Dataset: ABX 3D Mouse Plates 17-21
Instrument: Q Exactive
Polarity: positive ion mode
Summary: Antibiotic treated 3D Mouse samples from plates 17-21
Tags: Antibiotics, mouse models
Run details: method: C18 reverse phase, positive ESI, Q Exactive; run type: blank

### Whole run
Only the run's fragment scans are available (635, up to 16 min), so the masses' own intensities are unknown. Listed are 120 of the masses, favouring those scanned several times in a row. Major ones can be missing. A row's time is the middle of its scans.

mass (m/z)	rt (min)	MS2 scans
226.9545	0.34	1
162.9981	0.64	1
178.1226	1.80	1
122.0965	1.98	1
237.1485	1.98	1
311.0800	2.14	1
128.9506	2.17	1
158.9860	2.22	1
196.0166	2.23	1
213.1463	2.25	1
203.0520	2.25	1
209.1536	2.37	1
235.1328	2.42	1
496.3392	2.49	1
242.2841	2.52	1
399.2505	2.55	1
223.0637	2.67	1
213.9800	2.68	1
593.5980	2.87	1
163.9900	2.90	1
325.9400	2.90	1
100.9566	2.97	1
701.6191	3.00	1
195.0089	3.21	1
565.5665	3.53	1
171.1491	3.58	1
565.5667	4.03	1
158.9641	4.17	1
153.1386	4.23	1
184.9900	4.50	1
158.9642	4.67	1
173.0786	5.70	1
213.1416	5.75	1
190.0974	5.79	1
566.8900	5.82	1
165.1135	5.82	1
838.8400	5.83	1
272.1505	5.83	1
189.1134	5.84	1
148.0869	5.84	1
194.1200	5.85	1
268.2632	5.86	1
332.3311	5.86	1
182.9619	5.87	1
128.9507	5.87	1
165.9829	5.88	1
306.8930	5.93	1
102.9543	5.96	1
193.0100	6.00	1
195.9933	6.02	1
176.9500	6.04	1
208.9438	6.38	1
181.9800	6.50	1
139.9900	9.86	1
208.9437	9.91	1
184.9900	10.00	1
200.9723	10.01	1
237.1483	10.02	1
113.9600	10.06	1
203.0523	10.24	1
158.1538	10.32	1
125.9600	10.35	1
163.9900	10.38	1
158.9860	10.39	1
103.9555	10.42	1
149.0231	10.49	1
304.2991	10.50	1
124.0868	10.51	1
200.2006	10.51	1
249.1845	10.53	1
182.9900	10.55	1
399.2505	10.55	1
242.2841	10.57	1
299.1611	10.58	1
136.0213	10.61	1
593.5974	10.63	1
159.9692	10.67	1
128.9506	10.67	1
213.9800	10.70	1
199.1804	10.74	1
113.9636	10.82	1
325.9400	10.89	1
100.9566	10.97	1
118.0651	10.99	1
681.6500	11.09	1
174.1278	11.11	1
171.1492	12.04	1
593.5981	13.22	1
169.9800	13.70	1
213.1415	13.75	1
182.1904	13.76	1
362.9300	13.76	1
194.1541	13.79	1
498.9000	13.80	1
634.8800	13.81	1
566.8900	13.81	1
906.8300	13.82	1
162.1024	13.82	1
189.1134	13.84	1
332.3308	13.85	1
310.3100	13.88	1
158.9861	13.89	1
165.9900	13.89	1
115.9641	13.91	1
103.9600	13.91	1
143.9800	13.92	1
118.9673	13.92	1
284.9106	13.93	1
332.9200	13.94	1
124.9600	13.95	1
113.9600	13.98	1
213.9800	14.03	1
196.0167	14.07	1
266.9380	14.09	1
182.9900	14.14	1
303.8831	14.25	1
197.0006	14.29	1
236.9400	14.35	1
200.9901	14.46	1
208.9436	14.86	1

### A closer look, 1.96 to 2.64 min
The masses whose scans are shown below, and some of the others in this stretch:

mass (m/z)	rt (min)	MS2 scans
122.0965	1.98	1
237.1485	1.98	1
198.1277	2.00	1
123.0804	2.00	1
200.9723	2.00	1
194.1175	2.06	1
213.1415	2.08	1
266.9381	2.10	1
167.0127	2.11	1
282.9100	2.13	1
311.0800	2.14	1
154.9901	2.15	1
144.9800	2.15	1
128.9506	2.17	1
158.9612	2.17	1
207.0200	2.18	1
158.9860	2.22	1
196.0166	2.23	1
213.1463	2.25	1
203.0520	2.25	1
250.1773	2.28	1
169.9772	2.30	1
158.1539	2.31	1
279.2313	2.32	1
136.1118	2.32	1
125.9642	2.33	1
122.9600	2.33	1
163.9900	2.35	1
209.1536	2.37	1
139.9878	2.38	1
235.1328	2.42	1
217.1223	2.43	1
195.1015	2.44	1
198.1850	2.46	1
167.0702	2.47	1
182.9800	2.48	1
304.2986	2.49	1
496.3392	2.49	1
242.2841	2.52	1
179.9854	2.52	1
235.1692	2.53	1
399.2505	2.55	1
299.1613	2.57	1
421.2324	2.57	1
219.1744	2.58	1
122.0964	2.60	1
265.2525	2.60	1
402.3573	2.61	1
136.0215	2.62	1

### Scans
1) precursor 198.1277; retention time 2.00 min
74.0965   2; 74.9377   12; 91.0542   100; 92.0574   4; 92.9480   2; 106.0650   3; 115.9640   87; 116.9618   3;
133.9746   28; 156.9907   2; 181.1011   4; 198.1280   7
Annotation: Composition C14H16N+; not identified further. Some main peaks are unassigned, so the spectrum may be mixed.

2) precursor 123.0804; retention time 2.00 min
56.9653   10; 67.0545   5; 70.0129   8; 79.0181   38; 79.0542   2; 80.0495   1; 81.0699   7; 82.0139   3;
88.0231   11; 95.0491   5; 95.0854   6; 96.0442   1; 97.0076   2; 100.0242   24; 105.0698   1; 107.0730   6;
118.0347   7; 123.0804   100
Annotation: Ion C8H11O+, likely [M+H]+ of C8H10O; structure open.

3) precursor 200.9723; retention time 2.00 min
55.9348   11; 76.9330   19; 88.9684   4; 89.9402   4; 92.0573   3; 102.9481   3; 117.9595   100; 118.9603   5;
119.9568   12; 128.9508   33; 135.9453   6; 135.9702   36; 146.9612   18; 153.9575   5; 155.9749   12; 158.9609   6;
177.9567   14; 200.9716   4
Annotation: Reads as inorganic or metal-containing ion. (p = 0.80)

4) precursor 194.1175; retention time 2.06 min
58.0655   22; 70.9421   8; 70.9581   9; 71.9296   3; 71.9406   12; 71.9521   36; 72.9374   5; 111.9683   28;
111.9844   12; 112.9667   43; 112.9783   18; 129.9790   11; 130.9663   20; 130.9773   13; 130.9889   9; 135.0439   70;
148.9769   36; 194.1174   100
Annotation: Ion C11H16NO2+, likely [M]+ of C11H16NO2; structure open. Some main peaks are unassigned, so the spectrum may be mixed.

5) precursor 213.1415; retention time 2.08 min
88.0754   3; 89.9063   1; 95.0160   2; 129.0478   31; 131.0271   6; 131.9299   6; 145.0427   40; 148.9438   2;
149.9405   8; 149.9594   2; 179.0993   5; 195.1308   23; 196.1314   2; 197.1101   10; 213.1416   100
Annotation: Precursor loses H2O to 195.1308.

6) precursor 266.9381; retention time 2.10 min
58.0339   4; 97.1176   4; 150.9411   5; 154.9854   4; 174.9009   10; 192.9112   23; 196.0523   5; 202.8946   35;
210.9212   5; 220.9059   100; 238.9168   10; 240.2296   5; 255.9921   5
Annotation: Reads as inorganic or metal-containing ion. (p = 0.80)

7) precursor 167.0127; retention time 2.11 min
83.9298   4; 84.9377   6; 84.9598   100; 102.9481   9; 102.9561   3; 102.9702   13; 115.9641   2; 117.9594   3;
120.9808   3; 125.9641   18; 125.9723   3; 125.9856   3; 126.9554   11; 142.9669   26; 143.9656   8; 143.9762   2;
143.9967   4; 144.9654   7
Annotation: Reads as inorganic or metal-containing ion. (p = 0.80)

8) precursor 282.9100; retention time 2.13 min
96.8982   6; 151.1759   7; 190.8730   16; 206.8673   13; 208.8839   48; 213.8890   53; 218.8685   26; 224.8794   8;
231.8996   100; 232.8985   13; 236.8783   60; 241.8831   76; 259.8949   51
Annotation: Reads as inorganic or metal-containing ion. (p = 0.80)

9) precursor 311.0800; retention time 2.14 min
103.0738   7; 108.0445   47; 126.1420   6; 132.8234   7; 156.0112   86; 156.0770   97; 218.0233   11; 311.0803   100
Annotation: Likely Sulfadimethoxine, COc1cc(NS(=O)(=O)c2ccc(N)cc2)nc(OC)n1 (C12H14N4O4S, [M+H]+). (p = 0.76). Class: Benzene and substituted derivatives.
Structure candidates for C12H14N4O4S [M+H]+, most likely first: Sulfadimethoxine, COc1cc(NS(=O)(=O)c2ccc(N)cc2)nc(OC)n1 76%; sulphamoprine, COc1cc(OC)nc(NS(=O)(=O)c2ccc(N)cc2)n1 9%; Sulfadoxine, COc1ncnc(NS(=O)(=O)c2ccc(N)cc2)c1OC 5%; not listed 10%
Peak assignments: m/z 108.0445 C6H6NO+; m/z 156.0112 C6H6NO2S+ (piece *S(=O)(=O)c1ccc(N)cc1); m/z 156.0770 C6H10N3O2+ (piece *Nc1cc(OC)nc(OC)n1); m/z 218.0233 C6H8N3O4S+ (piece *S(=O)(=O)Nc1cc(OC)nc(OC)n1); m/z 311.0803 precursor

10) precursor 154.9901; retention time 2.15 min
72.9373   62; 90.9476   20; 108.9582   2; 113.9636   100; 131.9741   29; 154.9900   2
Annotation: Reads as inorganic or metal-containing ion. (p = 0.80)

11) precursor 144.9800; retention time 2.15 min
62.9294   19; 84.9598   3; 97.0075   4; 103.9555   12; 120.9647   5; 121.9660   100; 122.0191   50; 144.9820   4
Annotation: Reads as inorganic or metal-containing ion. (p = 0.80)

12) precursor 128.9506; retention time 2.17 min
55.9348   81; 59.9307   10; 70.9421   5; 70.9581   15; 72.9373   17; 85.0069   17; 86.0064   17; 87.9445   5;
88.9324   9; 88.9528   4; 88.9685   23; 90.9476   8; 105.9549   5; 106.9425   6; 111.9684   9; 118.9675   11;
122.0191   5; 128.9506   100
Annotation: Reads as inorganic or metal-containing ion. (p = 0.80)

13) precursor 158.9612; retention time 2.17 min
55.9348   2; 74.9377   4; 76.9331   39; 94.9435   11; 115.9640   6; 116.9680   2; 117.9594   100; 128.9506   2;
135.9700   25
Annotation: Reads as inorganic or metal-containing ion. (p = 0.80)

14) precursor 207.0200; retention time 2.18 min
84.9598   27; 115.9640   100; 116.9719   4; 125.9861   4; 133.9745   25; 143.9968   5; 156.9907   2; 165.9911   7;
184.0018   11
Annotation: Reads as inorganic or metal-containing ion. (p = 0.80)

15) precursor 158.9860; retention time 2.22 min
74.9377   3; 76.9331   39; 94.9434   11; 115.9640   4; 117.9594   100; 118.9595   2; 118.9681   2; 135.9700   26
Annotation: Reads as inorganic or metal-containing ion. (p = 0.80)

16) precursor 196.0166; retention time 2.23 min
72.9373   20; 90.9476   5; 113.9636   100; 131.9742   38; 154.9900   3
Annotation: Reads as inorganic or metal-containing ion. (p = 0.80)

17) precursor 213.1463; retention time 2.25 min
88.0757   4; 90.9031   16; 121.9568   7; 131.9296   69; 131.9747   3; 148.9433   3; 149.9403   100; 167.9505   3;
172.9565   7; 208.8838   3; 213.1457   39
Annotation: Reads as inorganic or metal-containing ion. (p = 0.80)

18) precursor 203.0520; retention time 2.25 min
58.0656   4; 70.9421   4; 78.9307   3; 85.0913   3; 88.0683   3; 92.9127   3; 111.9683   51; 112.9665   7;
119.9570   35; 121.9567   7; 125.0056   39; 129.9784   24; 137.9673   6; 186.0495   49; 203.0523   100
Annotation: Composition C12H11OS+; not identified further.

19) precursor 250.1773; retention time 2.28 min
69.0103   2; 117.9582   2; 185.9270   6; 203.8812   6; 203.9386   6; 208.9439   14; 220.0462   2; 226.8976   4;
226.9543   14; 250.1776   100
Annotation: Reads as inorganic or metal-containing ion. (p = 0.80)

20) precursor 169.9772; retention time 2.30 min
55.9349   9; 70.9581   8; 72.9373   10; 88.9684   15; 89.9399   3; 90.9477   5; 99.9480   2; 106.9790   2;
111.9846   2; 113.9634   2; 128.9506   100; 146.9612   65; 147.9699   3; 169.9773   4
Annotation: Reads as inorganic or metal-containing ion. (p = 0.80)

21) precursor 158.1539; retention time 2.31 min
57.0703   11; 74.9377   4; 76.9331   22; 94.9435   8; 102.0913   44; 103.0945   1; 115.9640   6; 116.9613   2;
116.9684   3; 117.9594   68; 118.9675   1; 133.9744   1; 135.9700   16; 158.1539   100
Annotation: Best ion formula, uncertain: C9H20NO+.

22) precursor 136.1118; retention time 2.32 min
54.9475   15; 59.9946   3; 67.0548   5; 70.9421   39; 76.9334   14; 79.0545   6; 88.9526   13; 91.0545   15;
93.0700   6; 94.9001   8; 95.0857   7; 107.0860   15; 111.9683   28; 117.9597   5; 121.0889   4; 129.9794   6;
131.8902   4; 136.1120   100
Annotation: Composition C9H14N+; not identified further.

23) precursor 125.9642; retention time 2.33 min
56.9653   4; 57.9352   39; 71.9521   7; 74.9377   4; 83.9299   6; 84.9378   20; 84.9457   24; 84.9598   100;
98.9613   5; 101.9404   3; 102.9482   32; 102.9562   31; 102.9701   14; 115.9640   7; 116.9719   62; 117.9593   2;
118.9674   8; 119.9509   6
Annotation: Reads as inorganic or metal-containing ion. (p = 0.80)

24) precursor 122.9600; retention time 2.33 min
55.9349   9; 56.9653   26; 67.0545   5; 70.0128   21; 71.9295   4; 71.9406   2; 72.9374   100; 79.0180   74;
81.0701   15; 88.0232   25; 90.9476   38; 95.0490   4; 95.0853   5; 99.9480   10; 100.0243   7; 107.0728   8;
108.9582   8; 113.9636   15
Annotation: Reads as inorganic or metal-containing ion. (p = 0.80)

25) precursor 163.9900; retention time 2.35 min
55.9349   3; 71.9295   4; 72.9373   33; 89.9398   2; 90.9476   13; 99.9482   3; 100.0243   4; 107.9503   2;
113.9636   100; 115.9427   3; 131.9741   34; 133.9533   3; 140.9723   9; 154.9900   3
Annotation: Reads as inorganic or metal-containing ion. (p = 0.80)

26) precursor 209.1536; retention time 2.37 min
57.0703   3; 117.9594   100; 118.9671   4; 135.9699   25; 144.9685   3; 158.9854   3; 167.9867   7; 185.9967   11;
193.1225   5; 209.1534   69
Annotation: Best ion formula, uncertain: C13H21O2+. Another ion of the same compound would help confirm this. Some main peaks are unassigned, so the spectrum may be mixed.

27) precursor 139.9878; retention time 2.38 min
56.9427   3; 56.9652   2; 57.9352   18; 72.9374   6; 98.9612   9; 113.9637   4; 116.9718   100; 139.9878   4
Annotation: Reads as inorganic or metal-containing ion. A better scan would help confirm this. (p = 0.78)

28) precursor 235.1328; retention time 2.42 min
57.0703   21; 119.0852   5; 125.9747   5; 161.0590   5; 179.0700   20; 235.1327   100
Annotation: Ion C14H19O3+, likely [M+H]+ of C14H18O3; structure open. (p = 0.72).
Structure candidates for C14H18O3 [M+H]+, most likely first: 7-tert-butyl-5,8-dihydroxy-3,4-dihydro-2H-naphthalen-1-one, CC(C)(C)c1cc(O)c2c(c1O)C(=O)CCC2 14%; 3-(3-tert-butyl-4-hydroxy-5-methylphenyl)prop-2-enoic acid, Cc1cc(C=CC(=O)O)cc(C(C)(C)C)c1O 3%; 5-butyl-7-methoxy-2-methyl-1-benzofuran-4-ol, CCCCc1cc(OC)c2oc(C)cc2c1O 3%; not listed 80%
Peak assignments: m/z 57.0703 C4H9+; m/z 119.0852 C9H11+; m/z 161.0590 C10H9O2+ (C4H10O lost); m/z 179.0700 C10H11O3+ (C4H8 lost); m/z 235.1327 precursor

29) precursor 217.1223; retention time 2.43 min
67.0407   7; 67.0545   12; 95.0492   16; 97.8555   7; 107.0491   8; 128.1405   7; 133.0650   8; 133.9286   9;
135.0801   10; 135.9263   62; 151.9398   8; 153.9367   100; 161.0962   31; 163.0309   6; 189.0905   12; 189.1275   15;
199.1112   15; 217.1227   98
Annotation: Composition C14H17O2+; not identified further.

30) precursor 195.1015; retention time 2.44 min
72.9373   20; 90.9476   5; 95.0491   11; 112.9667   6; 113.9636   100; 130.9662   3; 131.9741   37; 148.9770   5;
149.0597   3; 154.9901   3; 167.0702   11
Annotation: Best ion formula, uncertain: C11H15O3+. Some main peaks are unassigned, so the spectrum may be mixed.

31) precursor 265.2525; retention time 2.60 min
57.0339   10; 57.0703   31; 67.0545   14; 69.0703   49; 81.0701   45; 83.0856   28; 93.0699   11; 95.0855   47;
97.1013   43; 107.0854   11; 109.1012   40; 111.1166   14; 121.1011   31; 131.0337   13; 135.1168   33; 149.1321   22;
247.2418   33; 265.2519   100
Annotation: Composition C18H33O+; not identified further. (p = 1.00). Class: Fatty Acyls.
Peak assignments: m/z 57.0339 C3H5O+; m/z 57.0703 C4H9+; m/z 67.0545 C5H7+; m/z 69.0703 C5H9+; m/z 81.0701 C6H9+; m/z 83.0856 C6H11+; m/z 93.0699 C7H9+; m/z 95.0855 C7H11+; m/z 97.1013 C7H13+; m/z 107.0854 C8H11+; m/z 109.1012 C8H13+; m/z 111.1166 C8H15+; m/z 121.1011 C9H13+; m/z 135.1168 C10H15+; m/z 149.1321 C11H17+; m/z 247.2418 C18H31+ (H2O lost); m/z 265.2519 precursor

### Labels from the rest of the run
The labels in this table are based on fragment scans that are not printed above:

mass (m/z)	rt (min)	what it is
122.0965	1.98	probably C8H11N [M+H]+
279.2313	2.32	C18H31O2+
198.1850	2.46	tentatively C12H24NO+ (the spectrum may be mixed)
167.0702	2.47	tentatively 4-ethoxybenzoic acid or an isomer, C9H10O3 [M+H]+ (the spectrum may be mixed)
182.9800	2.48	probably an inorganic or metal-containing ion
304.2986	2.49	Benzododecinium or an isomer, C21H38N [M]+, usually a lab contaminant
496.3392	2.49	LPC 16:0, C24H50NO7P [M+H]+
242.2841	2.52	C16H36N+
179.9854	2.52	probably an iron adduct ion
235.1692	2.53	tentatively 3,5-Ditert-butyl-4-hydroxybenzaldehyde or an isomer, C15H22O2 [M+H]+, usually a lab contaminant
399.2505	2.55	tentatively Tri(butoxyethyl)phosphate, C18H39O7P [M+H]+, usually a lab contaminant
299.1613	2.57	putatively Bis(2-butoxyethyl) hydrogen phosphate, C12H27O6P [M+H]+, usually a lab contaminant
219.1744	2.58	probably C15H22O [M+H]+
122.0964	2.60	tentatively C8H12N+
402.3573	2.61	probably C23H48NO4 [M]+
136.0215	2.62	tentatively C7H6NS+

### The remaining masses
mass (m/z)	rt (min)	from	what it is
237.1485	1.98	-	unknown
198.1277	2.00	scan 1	probably C14H16N+ (the spectrum may be mixed)
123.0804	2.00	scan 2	probably C8H10O [M+H]+
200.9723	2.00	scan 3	probably an inorganic or metal-containing ion
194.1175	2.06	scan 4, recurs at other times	probably C11H16NO2 [M]+ (the spectrum may be mixed) (perhaps background, or a peak's tail)
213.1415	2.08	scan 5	unknown
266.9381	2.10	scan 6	probably an inorganic or metal-containing ion
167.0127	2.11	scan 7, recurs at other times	probably an inorganic or metal-containing ion (perhaps background, or a peak's tail)
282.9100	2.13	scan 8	probably an inorganic or metal-containing ion
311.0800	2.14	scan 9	likely Sulfadimethoxine, C12H14N4O4S [M+H]+, often an added standard
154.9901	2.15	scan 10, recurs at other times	probably an inorganic or metal-containing ion (perhaps background, or a peak's tail)
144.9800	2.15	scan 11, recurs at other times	probably an inorganic or metal-containing ion (perhaps background, or a peak's tail)
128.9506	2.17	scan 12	probably an inorganic or metal-containing ion
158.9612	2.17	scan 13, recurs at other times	probably an inorganic or metal-containing ion (perhaps background, or a peak's tail)
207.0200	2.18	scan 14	probably an inorganic or metal-containing ion
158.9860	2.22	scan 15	probably an inorganic or metal-containing ion
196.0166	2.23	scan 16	probably an inorganic or metal-containing ion
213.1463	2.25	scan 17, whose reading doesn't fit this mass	unknown
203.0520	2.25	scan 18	probably C12H11OS+
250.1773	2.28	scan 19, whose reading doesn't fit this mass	unknown
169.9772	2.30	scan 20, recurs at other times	probably an inorganic or metal-containing ion (perhaps background, or a peak's tail)
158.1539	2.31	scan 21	tentatively C9H20NO+
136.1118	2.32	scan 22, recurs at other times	probably C9H14N+ (perhaps background, or a peak's tail)
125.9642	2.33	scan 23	probably an inorganic or metal-containing ion
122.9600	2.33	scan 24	probably an inorganic or metal-containing ion
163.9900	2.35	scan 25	probably an inorganic or metal-containing ion
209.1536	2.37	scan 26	tentatively C13H21O2+ (the spectrum may be mixed)
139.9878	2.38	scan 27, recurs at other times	probably an inorganic or metal-containing ion (perhaps background, or a peak's tail)
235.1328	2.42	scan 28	probably C14H18O3 [M+H]+
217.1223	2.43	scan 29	probably C14H17O2+
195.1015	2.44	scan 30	tentatively C11H15O3+ (the spectrum may be mixed)
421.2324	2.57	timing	probably [M+Na]+ of the molecule that gives 399.2505 (tentatively Tri(butoxyethyl)phosphate), usually a lab contaminant
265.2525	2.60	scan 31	C18H33O+

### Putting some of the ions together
- At 2.55 min, 2 masses probably come from one molecule, tentatively Tri(butoxyethyl)phosphate (C18H39O7P), usually a lab contaminant: 399.2505 [M+H]+ and 421.2324 [M+Na]+.